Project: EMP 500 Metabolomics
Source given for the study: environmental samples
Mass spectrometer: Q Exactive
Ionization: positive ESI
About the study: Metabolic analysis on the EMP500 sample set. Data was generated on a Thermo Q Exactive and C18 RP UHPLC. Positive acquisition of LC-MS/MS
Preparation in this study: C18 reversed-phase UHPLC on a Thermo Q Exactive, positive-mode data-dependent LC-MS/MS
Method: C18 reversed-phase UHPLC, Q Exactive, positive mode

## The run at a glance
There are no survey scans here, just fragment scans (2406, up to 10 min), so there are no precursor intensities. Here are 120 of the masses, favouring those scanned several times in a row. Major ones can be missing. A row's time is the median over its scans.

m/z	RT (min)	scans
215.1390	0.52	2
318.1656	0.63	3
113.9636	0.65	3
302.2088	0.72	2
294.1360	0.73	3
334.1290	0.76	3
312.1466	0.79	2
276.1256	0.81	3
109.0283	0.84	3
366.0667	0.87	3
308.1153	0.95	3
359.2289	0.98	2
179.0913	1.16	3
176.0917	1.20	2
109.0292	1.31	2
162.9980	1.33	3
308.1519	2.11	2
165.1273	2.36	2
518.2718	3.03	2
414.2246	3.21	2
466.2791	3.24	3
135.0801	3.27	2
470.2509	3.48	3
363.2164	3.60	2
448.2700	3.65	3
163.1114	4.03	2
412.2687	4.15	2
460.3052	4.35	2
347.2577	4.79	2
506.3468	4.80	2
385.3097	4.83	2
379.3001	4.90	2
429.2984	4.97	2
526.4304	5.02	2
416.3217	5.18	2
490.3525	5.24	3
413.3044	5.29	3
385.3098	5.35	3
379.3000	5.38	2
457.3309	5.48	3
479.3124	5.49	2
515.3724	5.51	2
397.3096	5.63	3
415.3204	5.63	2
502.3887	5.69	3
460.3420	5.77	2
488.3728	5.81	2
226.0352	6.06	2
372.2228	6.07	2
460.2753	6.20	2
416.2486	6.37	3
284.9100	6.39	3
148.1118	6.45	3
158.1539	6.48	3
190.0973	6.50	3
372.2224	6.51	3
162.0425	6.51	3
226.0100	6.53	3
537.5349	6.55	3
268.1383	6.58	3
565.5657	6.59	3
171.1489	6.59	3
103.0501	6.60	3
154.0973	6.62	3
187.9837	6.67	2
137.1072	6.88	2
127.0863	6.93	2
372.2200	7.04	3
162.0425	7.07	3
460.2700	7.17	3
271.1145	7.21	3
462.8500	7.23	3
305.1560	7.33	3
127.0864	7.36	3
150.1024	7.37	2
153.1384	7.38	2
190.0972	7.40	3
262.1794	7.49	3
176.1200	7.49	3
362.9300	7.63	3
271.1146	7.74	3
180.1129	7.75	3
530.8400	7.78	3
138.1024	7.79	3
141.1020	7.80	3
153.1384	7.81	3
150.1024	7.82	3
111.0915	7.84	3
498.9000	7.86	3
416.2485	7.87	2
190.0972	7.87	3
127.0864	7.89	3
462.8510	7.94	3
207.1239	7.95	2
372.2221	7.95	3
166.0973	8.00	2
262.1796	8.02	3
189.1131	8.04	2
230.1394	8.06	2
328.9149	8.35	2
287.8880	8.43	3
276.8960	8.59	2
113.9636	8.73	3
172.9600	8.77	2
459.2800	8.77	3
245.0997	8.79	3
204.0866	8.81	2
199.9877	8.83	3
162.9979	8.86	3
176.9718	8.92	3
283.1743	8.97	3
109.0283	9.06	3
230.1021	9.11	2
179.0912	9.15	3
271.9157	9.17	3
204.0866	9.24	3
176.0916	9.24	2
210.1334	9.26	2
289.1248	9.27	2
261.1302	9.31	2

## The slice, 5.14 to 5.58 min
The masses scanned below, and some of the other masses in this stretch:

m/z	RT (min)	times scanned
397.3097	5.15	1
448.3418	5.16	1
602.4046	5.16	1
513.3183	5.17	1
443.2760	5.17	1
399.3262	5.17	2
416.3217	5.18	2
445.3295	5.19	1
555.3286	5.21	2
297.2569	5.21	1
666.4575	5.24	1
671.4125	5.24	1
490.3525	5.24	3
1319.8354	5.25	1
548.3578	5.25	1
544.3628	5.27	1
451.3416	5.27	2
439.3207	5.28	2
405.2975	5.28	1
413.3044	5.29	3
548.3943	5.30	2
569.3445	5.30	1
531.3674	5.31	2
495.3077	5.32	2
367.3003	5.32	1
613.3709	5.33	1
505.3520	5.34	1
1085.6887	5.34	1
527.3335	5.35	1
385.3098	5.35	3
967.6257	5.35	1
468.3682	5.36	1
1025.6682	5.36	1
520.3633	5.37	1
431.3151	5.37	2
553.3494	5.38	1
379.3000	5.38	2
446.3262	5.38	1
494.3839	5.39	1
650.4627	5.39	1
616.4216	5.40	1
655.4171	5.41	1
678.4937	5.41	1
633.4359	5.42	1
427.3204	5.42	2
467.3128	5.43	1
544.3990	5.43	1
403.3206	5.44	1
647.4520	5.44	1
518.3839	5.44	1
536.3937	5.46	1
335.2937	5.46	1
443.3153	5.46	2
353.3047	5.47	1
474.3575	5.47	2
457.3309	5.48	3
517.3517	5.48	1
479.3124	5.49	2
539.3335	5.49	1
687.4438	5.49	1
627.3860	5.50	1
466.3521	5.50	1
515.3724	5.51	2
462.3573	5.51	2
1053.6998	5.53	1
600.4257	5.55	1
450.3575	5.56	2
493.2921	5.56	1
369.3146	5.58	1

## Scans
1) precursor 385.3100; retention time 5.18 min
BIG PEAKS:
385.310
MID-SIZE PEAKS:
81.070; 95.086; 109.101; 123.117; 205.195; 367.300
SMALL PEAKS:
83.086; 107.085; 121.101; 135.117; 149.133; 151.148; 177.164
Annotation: Ion formula C26H41O2+; adduct and structure open.
Peak formulas, by exact mass: m/z 385.310 C26H41O2+ (precursor); m/z 367.300 C26H39O+ loss of H2O; m/z 205.195 C15H25+; m/z 177.164 C13H21+; m/z 151.148 C11H19+; m/z 149.133 C11H17+; m/z 135.117 C10H15+; m/z 123.117 C9H15+; m/z 121.101 C9H13+; m/z 109.101 C8H13+; m/z 107.085 C8H11+; m/z 95.086 C7H11+; m/z 83.086 C6H11+; m/z 81.070 C6H9+

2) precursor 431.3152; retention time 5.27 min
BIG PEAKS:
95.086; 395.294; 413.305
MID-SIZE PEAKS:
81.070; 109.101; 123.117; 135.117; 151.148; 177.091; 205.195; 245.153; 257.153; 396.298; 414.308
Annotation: Ion formula C27H43O4+; adduct and structure open.
Peak formulas, by exact mass: m/z 413.305 C27H41O3+ loss of H2O; m/z 395.294 C27H39O2+ loss of 2 H2O; m/z 257.153 C17H21O2+; m/z 245.153 C16H21O2+; m/z 205.195 C15H25+; m/z 177.091 C11H13O2+; m/z 151.148 C11H19+; m/z 135.117 C10H15+; m/z 123.117 C9H15+; m/z 109.101 C8H13+; m/z 95.086 C7H11+; m/z 81.070 C6H9+

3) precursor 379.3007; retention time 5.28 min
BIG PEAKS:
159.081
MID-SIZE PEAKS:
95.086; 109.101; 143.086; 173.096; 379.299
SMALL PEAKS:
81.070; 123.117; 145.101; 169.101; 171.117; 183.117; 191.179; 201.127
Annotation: Best ion formula, uncertain: C27H39O+.
Peak formulas, by exact mass: m/z 379.299 C27H39O+ (precursor); m/z 201.127 C14H17O+; m/z 191.179 C14H23+; m/z 183.117 C14H15+; m/z 173.096 C12H13O+; m/z 171.117 C13H15+; m/z 169.101 C13H13+; m/z 159.081 C11H11O+; m/z 145.101 C11H13+; m/z 143.086 C11H11+; m/z 123.117 C9H15+; m/z 109.101 C8H13+; m/z 95.086 C7H11+; m/z 81.070 C6H9+

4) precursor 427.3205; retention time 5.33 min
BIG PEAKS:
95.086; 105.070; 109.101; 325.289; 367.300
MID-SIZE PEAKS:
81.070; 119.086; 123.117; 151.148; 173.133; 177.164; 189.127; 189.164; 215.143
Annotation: Ion formula C28H43O3+; adduct and structure open.
Peak formulas, by exact mass: m/z 367.300 C26H39O+ loss of C2H4O2; m/z 325.289 C24H37+; m/z 215.143 C15H19O+; m/z 189.164 C14H21+; m/z 189.127 C13H17O+; m/z 177.164 C13H21+; m/z 173.133 C13H17+; m/z 151.148 C11H19+; m/z 123.117 C9H15+; m/z 119.086 C9H11+; m/z 109.101 C8H13+; m/z 105.070 C8H9+; m/z 95.086 C7H11+; m/z 81.070 C6H9+

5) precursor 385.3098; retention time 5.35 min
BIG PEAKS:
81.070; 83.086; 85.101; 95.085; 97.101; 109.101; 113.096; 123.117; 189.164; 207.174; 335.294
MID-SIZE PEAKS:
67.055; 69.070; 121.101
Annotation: Best ion formula, uncertain: C26H41O2+.
Peak formulas, by exact mass: m/z 335.294 C22H39O2+ loss of C4H2; m/z 207.174 C14H23O+; m/z 189.164 C14H21+; m/z 123.117 C9H15+; m/z 121.101 C9H13+; m/z 113.096 C7H13O+; m/z 109.101 C8H13+; m/z 97.101 C7H13+; m/z 95.085 C7H11+; m/z 85.101 C6H13+; m/z 83.086 C6H11+; m/z 81.070 C6H9+; m/z 69.070 C5H9+; m/z 67.055 C5H7+

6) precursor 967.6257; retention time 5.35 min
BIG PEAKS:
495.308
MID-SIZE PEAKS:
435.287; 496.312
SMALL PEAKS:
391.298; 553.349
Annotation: Likely formula C29H44O5 ([2M+Na]+, ion C58H88NaO10+). Likely class: Prenol lipids. This ion alone may not settle the call.
Peak formulas, by exact mass: m/z 553.349 C32H50NaO6+; m/z 435.287 C27H40NaO3+

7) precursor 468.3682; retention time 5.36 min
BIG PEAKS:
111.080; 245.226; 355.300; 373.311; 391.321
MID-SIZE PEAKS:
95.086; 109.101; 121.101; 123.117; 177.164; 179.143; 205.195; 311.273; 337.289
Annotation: Best ion formula, uncertain: C27H50NO5+.
Peak formulas, by exact mass: m/z 391.321 C25H43O3+ loss of C2H7NO2; m/z 373.311 C25H41O2+; m/z 355.300 C25H39O+; m/z 337.289 C25H37+; m/z 245.226 C18H29+; m/z 205.195 C15H25+; m/z 179.143 C12H19O+; m/z 177.164 C13H21+; m/z 123.117 C9H15+; m/z 121.101 C9H13+; m/z 111.080 C7H11O+; m/z 109.101 C8H13+; m/z 95.086 C7H11+

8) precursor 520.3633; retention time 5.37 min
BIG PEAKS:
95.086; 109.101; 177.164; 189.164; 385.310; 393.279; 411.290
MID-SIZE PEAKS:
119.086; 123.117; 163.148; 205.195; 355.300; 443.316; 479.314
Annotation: Likely formula C30H46O6 ([M+NH4]+, ion C30H50NO6+).
Peak formulas, by exact mass: m/z 443.316 C28H43O4+ loss of C2H7NO2; m/z 411.290 C27H39O3+; m/z 393.279 C27H37O2+; m/z 385.310 C26H41O2+; m/z 355.300 C25H39O+; m/z 205.195 C15H25+; m/z 189.164 C14H21+; m/z 177.164 C13H21+; m/z 163.148 C12H19+; m/z 123.117 C9H15+; m/z 119.086 C9H11+; m/z 109.101 C8H13+; m/z 95.086 C7H11+

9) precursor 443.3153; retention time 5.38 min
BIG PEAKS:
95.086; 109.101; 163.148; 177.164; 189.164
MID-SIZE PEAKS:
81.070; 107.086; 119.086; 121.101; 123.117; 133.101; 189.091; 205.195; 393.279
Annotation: Ion formula C28H43O4+; adduct and structure open.
Peak formulas, by exact mass: m/z 393.279 C27H37O2+; m/z 205.195 C15H25+; m/z 189.164 C14H21+; m/z 189.091 C12H13O2+; m/z 177.164 C13H21+; m/z 163.148 C12H19+; m/z 133.101 C10H13+; m/z 123.117 C9H15+; m/z 121.101 C9H13+; m/z 119.086 C9H11+; m/z 109.101 C8H13+; m/z 107.086 C8H11+; m/z 95.086 C7H11+; m/z 81.070 C6H9+

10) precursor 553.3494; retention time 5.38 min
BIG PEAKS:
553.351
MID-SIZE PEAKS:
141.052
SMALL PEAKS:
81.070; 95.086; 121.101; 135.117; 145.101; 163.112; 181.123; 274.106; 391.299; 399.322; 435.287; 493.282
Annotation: Likely formula C32H50O6 ([M+Na]+, ion C32H50NaO6+).
Peak formulas, by exact mass: m/z 553.351 C32H50NaO6+ (precursor); m/z 435.287 C27H40NaO3+; m/z 399.322 C25H44NaO2+; m/z 391.299 C28H39O+; m/z 181.123 C11H17O2+; m/z 163.112 C11H15O+; m/z 145.101 C11H13+; m/z 141.052 C5H10NaO3+; m/z 135.117 C10H15+; m/z 121.101 C9H13+; m/z 95.086 C7H11+; m/z 81.070 C6H9+
Structure candidates for C32H50O6 [M+Na]+, most likely first: 36% Phyllactone A, CCC(O)CC(=O)OC1CC2C3(C)CCCC(C)(CC)C3CCC2(C)C2CC(O)C3=C(C(=O)OC3C)C12C; 9% CCC(O)CC(=O)OC1CC2C3(C)CCC4C(C)(CC)CCCC4(C)C3CC(=O)C2(C)C(C=O)C1C(C)=O; 55% other

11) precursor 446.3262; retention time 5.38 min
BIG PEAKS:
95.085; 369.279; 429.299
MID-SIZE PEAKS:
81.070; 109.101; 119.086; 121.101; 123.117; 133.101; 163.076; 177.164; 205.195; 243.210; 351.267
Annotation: Ion formula C27H44NO4+; adduct and structure open.
Peak formulas, by exact mass: m/z 429.299 C27H41O4+ loss of NH3; m/z 369.279 C25H37O2+ loss of C2H7NO2; m/z 351.267 C25H35O+; m/z 243.210 C18H27+; m/z 205.195 C15H25+; m/z 177.164 C13H21+; m/z 163.076 C10H11O2+; m/z 133.101 C10H13+; m/z 123.117 C9H15+; m/z 121.101 C9H13+; m/z 119.086 C9H11+; m/z 109.101 C8H13+; m/z 95.085 C7H11+; m/z 81.070 C6H9+

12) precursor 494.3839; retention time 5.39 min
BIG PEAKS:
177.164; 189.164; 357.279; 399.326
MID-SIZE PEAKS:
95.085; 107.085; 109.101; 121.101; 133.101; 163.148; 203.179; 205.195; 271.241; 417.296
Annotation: Likely formula C29H48O5 ([M+NH4]+, ion C29H52NO5+).
Peak formulas, by exact mass: m/z 399.326 C27H43O2+; m/z 271.241 C20H31+; m/z 205.195 C15H25+; m/z 203.179 C15H23+; m/z 189.164 C14H21+; m/z 177.164 C13H21+; m/z 163.148 C12H19+; m/z 133.101 C10H13+; m/z 121.101 C9H13+; m/z 109.101 C8H13+; m/z 107.085 C8H11+; m/z 95.085 C7H11+

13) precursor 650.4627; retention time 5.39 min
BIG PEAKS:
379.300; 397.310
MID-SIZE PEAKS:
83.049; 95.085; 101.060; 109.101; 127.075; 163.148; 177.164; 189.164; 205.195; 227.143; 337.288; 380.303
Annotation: Likely formula C37H60O8 ([M+NH4]+, ion C37H64NO8+).
Peak formulas, by exact mass: m/z 397.310 C27H41O2+; m/z 337.288 C25H37+; m/z 227.143 C16H19O+; m/z 205.195 C15H25+; m/z 189.164 C14H21+; m/z 177.164 C13H21+; m/z 163.148 C12H19+; m/z 127.075 C7H11O2+; m/z 109.101 C8H13+; m/z 101.060 C5H9O2+; m/z 95.085 C7H11+; m/z 83.049 C5H7O+

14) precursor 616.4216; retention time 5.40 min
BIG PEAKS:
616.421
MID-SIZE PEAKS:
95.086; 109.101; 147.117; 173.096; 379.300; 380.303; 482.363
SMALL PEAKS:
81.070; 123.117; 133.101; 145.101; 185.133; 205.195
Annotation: Low-mass fragments fit 147.117 C11H15+, 145.101 C11H13+, 133.101 C10H13+, 123.117 C9H15+, 109.101 C8H13+, 95.086 C7H11+, 81.070 C6H9+.

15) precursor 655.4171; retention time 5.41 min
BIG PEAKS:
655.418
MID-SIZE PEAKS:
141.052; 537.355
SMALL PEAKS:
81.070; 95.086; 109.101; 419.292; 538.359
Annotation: Comes out with scan 13, and together they fit one molecule, C37H60O8, as [M+NH4]+ there and [M+Na]+ here. That would make the ion C37H60NaO8+.
Peak formulas, by exact mass: m/z 655.418 C37H60NaO8+ (precursor); m/z 537.355 C32H50NaO5+; m/z 419.292 C27H40NaO2+; m/z 141.052 C5H10NaO3+; m/z 109.101 C8H13+; m/z 95.086 C7H11+; m/z 81.070 C6H9+

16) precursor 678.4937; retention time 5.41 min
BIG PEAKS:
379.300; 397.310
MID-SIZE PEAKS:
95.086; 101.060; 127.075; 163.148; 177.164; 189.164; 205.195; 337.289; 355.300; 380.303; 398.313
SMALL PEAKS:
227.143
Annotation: Low-mass fragments fit 163.148 C12H19+, 127.075 C7H11O2+, 101.060 C5H9O2+, 95.086 C7H11+.

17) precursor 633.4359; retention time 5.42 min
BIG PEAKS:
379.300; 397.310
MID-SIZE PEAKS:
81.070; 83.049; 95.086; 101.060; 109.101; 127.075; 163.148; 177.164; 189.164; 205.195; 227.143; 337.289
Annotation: Appears at about the same time as scan 13, and the two masses fit one molecule, C37H60O8, as [M+NH4]+ there and [M+H]+ here. That would make the ion C37H61O8+.
Peak formulas, by exact mass: m/z 397.310 C27H41O2+; m/z 379.300 C27H39O+; m/z 337.289 C25H37+; m/z 227.143 C16H19O+; m/z 205.195 C15H25+; m/z 189.164 C14H21+; m/z 177.164 C13H21+; m/z 163.148 C12H19+; m/z 127.075 C7H11O2+; m/z 109.101 C8H13+; m/z 101.060 C5H9O2+; m/z 95.086 C7H11+; m/z 83.049 C5H7O+; m/z 81.070 C6H9+

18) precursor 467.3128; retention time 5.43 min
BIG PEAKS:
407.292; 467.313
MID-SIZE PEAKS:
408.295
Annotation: Likely formula C28H44O4 ([M+Na]+, ion C28H44NaO4+).
Peak formulas, by exact mass: m/z 467.313 C28H44NaO4+ (precursor); m/z 407.292 C26H40NaO2+ loss of C2H4O2

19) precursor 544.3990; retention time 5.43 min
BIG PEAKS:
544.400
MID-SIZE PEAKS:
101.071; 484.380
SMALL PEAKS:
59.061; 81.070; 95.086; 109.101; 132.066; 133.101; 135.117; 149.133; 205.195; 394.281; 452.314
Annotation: Likely formula C33H53NO5 ([M+H]+, ion C33H54NO5+).
Peak formulas, by exact mass: m/z 544.400 C33H54NO5+ (precursor); m/z 484.380 C31H50NO3+ loss of C2H4O2; m/z 205.195 C15H25+; m/z 149.133 C11H17+; m/z 135.117 C10H15+; m/z 133.101 C10H13+; m/z 132.066 C5H10NO3+; m/z 109.101 C8H13+; m/z 95.086 C7H11+; m/z 81.070 C6H9+

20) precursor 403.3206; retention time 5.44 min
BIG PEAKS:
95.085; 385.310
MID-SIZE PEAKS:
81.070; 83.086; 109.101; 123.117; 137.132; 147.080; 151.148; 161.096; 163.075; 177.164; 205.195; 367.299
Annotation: Ion formula C26H43O3+; adduct and structure open.
Peak formulas, by exact mass: m/z 385.310 C26H41O2+ loss of H2O; m/z 367.299 C26H39O+ loss of 2 H2O; m/z 205.195 C15H25+; m/z 177.164 C13H21+; m/z 163.075 C10H11O2+; m/z 161.096 C11H13O+; m/z 151.148 C11H19+; m/z 147.080 C10H11O+; m/z 137.132 C10H17+; m/z 123.117 C9H15+; m/z 109.101 C8H13+; m/z 95.085 C7H11+; m/z 83.086 C6H11+; m/z 81.070 C6H9+

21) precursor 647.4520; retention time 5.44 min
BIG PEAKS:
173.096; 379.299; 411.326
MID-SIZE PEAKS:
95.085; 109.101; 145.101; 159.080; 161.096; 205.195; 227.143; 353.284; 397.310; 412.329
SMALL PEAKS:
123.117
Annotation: Ranked ion formulas (unconfirmed): C38H63O8+, score 0.55. Top candidate: [M+H]+ of C38H62O8. If C38H63O8+: fragments: 411.326 C28H43O2+, 397.310 C27H41O2+, 379.299 C27H39O+, 353.284 C25H37O+, 227.143 C16H19O+, 205.195 C15H25+, 173.096 C12H13O+, 161.096 C11H13O+, 159.080 C11H11O+, 145.101 C11H13+, 123.117 C9H15+, 109.101 C8H13+, 95.085 C7H11+.

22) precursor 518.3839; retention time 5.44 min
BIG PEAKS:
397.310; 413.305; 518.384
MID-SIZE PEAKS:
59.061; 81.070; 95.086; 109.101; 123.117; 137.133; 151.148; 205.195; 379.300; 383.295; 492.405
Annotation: Ion formula C31H52NO5+; adduct and structure open.
Peak formulas, by exact mass: m/z 518.384 C31H52NO5+ (precursor); m/z 413.305 C27H41O3+; m/z 397.310 C27H41O2+; m/z 383.295 C26H39O2+; m/z 205.195 C15H25+; m/z 151.148 C11H19+; m/z 137.133 C10H17+; m/z 123.117 C9H15+; m/z 109.101 C8H13+; m/z 95.086 C7H11+; m/z 81.070 C6H9+

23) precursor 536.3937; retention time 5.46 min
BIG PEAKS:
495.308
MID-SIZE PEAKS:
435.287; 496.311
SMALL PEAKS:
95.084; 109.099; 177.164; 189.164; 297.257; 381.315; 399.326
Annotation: Best ion formula, uncertain: C31H54NO6+. This ion alone may not settle the call. Much of the strong signal is not assigned to this ion.

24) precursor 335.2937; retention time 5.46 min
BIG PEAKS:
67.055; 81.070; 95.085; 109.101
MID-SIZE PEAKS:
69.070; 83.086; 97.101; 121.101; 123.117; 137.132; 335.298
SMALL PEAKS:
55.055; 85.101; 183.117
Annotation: Ion formula C22H39O2+; adduct and structure open. Likely class: Fatty Acyls.
Peak formulas, by exact mass: m/z 335.298 C22H39O2+ (precursor); m/z 137.132 C10H17+; m/z 123.117 C9H15+; m/z 121.101 C9H13+; m/z 109.101 C8H13+; m/z 97.101 C7H13+; m/z 95.085 C7H11+; m/z 85.101 C6H13+; m/z 83.086 C6H11+; m/z 81.070 C6H9+; m/z 69.070 C5H9+; m/z 67.055 C5H7+; m/z 55.055 C4H7+

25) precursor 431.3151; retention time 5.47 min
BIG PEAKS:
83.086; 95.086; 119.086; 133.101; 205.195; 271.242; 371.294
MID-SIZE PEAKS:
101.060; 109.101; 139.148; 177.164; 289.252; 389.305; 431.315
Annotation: Ion formula C27H43O4+; adduct and structure open. Likely class: Prenol lipids.
Peak formulas, by exact mass: m/z 431.315 C27H43O4+ (precursor); m/z 389.305 C25H41O3+ loss of C2H2O; m/z 371.294 C25H39O2+ loss of C2H4O2; m/z 289.252 C20H33O+; m/z 271.242 C20H31+; m/z 205.195 C15H25+; m/z 177.164 C13H21+; m/z 139.148 C10H19+; m/z 133.101 C10H13+; m/z 119.086 C9H11+; m/z 109.101 C8H13+; m/z 101.060 C5H9O2+; m/z 95.086 C7H11+; m/z 83.086 C6H11+

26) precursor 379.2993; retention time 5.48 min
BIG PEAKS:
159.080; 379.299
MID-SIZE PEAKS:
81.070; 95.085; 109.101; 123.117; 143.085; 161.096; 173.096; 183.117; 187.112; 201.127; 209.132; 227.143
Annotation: Best ion formula, uncertain: C27H39O+.
Peak formulas, by exact mass: m/z 379.299 C27H39O+ (precursor); m/z 227.143 C16H19O+; m/z 209.132 C16H17+; m/z 201.127 C14H17O+; m/z 187.112 C13H15O+; m/z 183.117 C14H15+; m/z 173.096 C12H13O+; m/z 161.096 C11H13O+; m/z 159.080 C11H11O+; m/z 143.085 C11H11+; m/z 123.117 C9H15+; m/z 109.101 C8H13+; m/z 95.085 C7H11+; m/z 81.070 C6H9+

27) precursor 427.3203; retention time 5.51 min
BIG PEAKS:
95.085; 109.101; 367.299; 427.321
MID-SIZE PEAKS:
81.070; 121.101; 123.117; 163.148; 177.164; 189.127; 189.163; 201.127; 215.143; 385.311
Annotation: Ion formula C28H43O3+; adduct and structure open.
Peak formulas, by exact mass: m/z 427.321 C28H43O3+ (precursor); m/z 385.311 C26H41O2+ loss of C2H2O; m/z 367.299 C26H39O+ loss of C2H4O2; m/z 215.143 C15H19O+; m/z 201.127 C14H17O+; m/z 189.163 C14H21+; m/z 189.127 C13H17O+; m/z 177.164 C13H21+; m/z 163.148 C12H19+; m/z 123.117 C9H15+; m/z 121.101 C9H13+; m/z 109.101 C8H13+; m/z 95.085 C7H11+; m/z 81.070 C6H9+

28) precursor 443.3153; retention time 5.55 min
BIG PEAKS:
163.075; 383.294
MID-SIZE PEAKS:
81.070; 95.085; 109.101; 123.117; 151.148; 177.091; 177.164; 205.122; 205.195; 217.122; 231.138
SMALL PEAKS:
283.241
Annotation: Ion formula C28H43O4+; adduct and structure open.
Peak formulas, by exact mass: m/z 383.294 C26H39O2+ loss of C2H4O2; m/z 283.241 C21H31+; m/z 231.138 C15H19O2+; m/z 217.122 C14H17O2+; m/z 205.195 C15H25+; m/z 205.122 C13H17O2+; m/z 177.164 C13H21+; m/z 177.091 C11H13O2+; m/z 163.075 C10H11O2+; m/z 151.148 C11H19+; m/z 123.117 C9H15+; m/z 109.101 C8H13+; m/z 95.085 C7H11+; m/z 81.070 C6H9+

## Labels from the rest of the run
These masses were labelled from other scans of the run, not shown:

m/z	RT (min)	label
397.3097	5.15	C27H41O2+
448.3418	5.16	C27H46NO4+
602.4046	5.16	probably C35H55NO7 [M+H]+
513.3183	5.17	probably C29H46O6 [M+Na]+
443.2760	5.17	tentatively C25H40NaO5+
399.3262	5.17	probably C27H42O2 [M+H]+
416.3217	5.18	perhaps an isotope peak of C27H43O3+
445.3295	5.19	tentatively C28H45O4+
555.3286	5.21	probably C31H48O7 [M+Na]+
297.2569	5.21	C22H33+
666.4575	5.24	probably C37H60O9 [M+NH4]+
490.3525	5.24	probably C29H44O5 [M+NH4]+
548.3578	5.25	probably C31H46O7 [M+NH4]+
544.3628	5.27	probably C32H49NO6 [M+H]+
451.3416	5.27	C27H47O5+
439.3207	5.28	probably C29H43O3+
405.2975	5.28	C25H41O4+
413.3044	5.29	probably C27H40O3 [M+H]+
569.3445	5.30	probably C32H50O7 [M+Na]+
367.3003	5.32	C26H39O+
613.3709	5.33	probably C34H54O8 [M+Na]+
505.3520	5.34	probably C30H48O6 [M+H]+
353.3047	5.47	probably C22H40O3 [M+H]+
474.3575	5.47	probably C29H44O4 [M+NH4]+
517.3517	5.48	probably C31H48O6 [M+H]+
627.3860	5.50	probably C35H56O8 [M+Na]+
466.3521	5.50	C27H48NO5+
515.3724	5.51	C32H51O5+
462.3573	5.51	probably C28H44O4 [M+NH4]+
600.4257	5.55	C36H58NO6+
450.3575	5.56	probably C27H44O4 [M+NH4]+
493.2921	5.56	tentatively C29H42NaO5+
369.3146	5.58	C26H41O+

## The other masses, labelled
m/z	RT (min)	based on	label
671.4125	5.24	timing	probably [M+Na]+ of the molecule that gives 666.4575 (C37H60O9)
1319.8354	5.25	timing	probably [2M+Na]+ of the molecule that gives 666.4575 (C37H60O9)
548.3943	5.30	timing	probably [M+NH4]+ of the molecule that gives 553.3494 (C32H50O6)
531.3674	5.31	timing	probably [M+H]+ of the molecule that gives 553.3494 (C32H50O6)
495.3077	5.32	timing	probably [M+Na]+ of the molecule that gives 490.3525 (C29H44O5)
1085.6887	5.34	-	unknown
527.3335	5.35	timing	probably [M+Na]+ of the molecule that gives 505.3520 (C30H48O6)
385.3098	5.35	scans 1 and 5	C26H41O2+
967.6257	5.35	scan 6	probably C29H44O5 [2M+Na]+
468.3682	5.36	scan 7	tentatively C27H50NO5+
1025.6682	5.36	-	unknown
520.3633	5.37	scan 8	probably C30H46O6 [M+NH4]+
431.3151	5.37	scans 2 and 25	C27H43O4+
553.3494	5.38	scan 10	probably C32H50O6 [M+Na]+
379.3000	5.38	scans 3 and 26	tentatively C27H39O+
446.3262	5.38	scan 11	C27H44NO4+
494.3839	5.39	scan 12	probably C29H48O5 [M+NH4]+
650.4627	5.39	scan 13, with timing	probably [M+NH4]+ of the molecule that gives 633.4359 (C37H60O8)
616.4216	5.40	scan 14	unknown
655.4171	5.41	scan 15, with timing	probably [M+Na]+ of the molecule that gives 633.4359 (C37H60O8)
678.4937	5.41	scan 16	unknown
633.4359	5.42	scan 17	probably C37H60O8 [M+H]+
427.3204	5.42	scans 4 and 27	C28H43O3+
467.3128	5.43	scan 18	probably C28H44O4 [M+Na]+
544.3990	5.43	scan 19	probably C33H53NO5 [M+H]+
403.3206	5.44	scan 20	C26H43O3+
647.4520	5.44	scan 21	unknown
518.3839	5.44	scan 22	C31H52NO5+
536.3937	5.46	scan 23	tentatively C31H54NO6+ (the spectrum may be mixed)
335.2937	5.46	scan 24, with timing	probably [M+H-H2O]+ of the molecule that gives 353.3047 (C22H40O3)
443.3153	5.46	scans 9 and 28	C28H43O4+
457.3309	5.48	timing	probably [M+H]+ of the molecule that gives 474.3575 (C29H44O4)
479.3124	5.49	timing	probably [M+Na]+ of the molecule that gives 474.3575 (C29H44O4)
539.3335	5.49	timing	probably [M+Na]+ of the molecule that gives 517.3517 (C31H48O6)
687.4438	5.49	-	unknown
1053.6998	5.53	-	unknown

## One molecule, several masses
- At 5.24 min, 3 masses probably come from one molecule, C37H60O9: 666.4575 [M+NH4]+, 671.4125 [M+Na]+ and 1319.8354 [2M+Na]+.
- At 5.24 min, 2 masses probably come from one molecule, C29H44O5: 490.3525 [M+NH4]+ and 495.3077 [M+Na]+.
- At 5.34 min, 2 masses probably come from one molecule, C30H48O6: 505.3520 [M+H]+ and 527.3335 [M+Na]+.
- At 5.38 min, 3 masses probably come from one molecule, C32H50O6: 553.3494 [M+Na]+, 531.3674 [M+H]+ and 548.3943 [M+NH4]+.
- At 5.42 min, 3 masses probably come from one molecule, C37H60O8: 633.4359 [M+H]+, 655.4171 [M+Na]+ and 650.4627 [M+NH4]+.
- At 5.47 min, 2 masses probably come from one molecule, C22H40O3: 353.3047 [M+H]+ and 335.2937 [M+H-H2O]+.
- At 5.47 min, 3 masses probably come from one molecule, C29H44O4: 474.3575 [M+NH4]+, 457.3309 [M+H]+ and 479.3124 [M+Na]+.
- At 5.48 min, 2 masses probably come from one molecule, C31H48O6: 517.3517 [M+H]+ and 539.3335 [M+Na]+.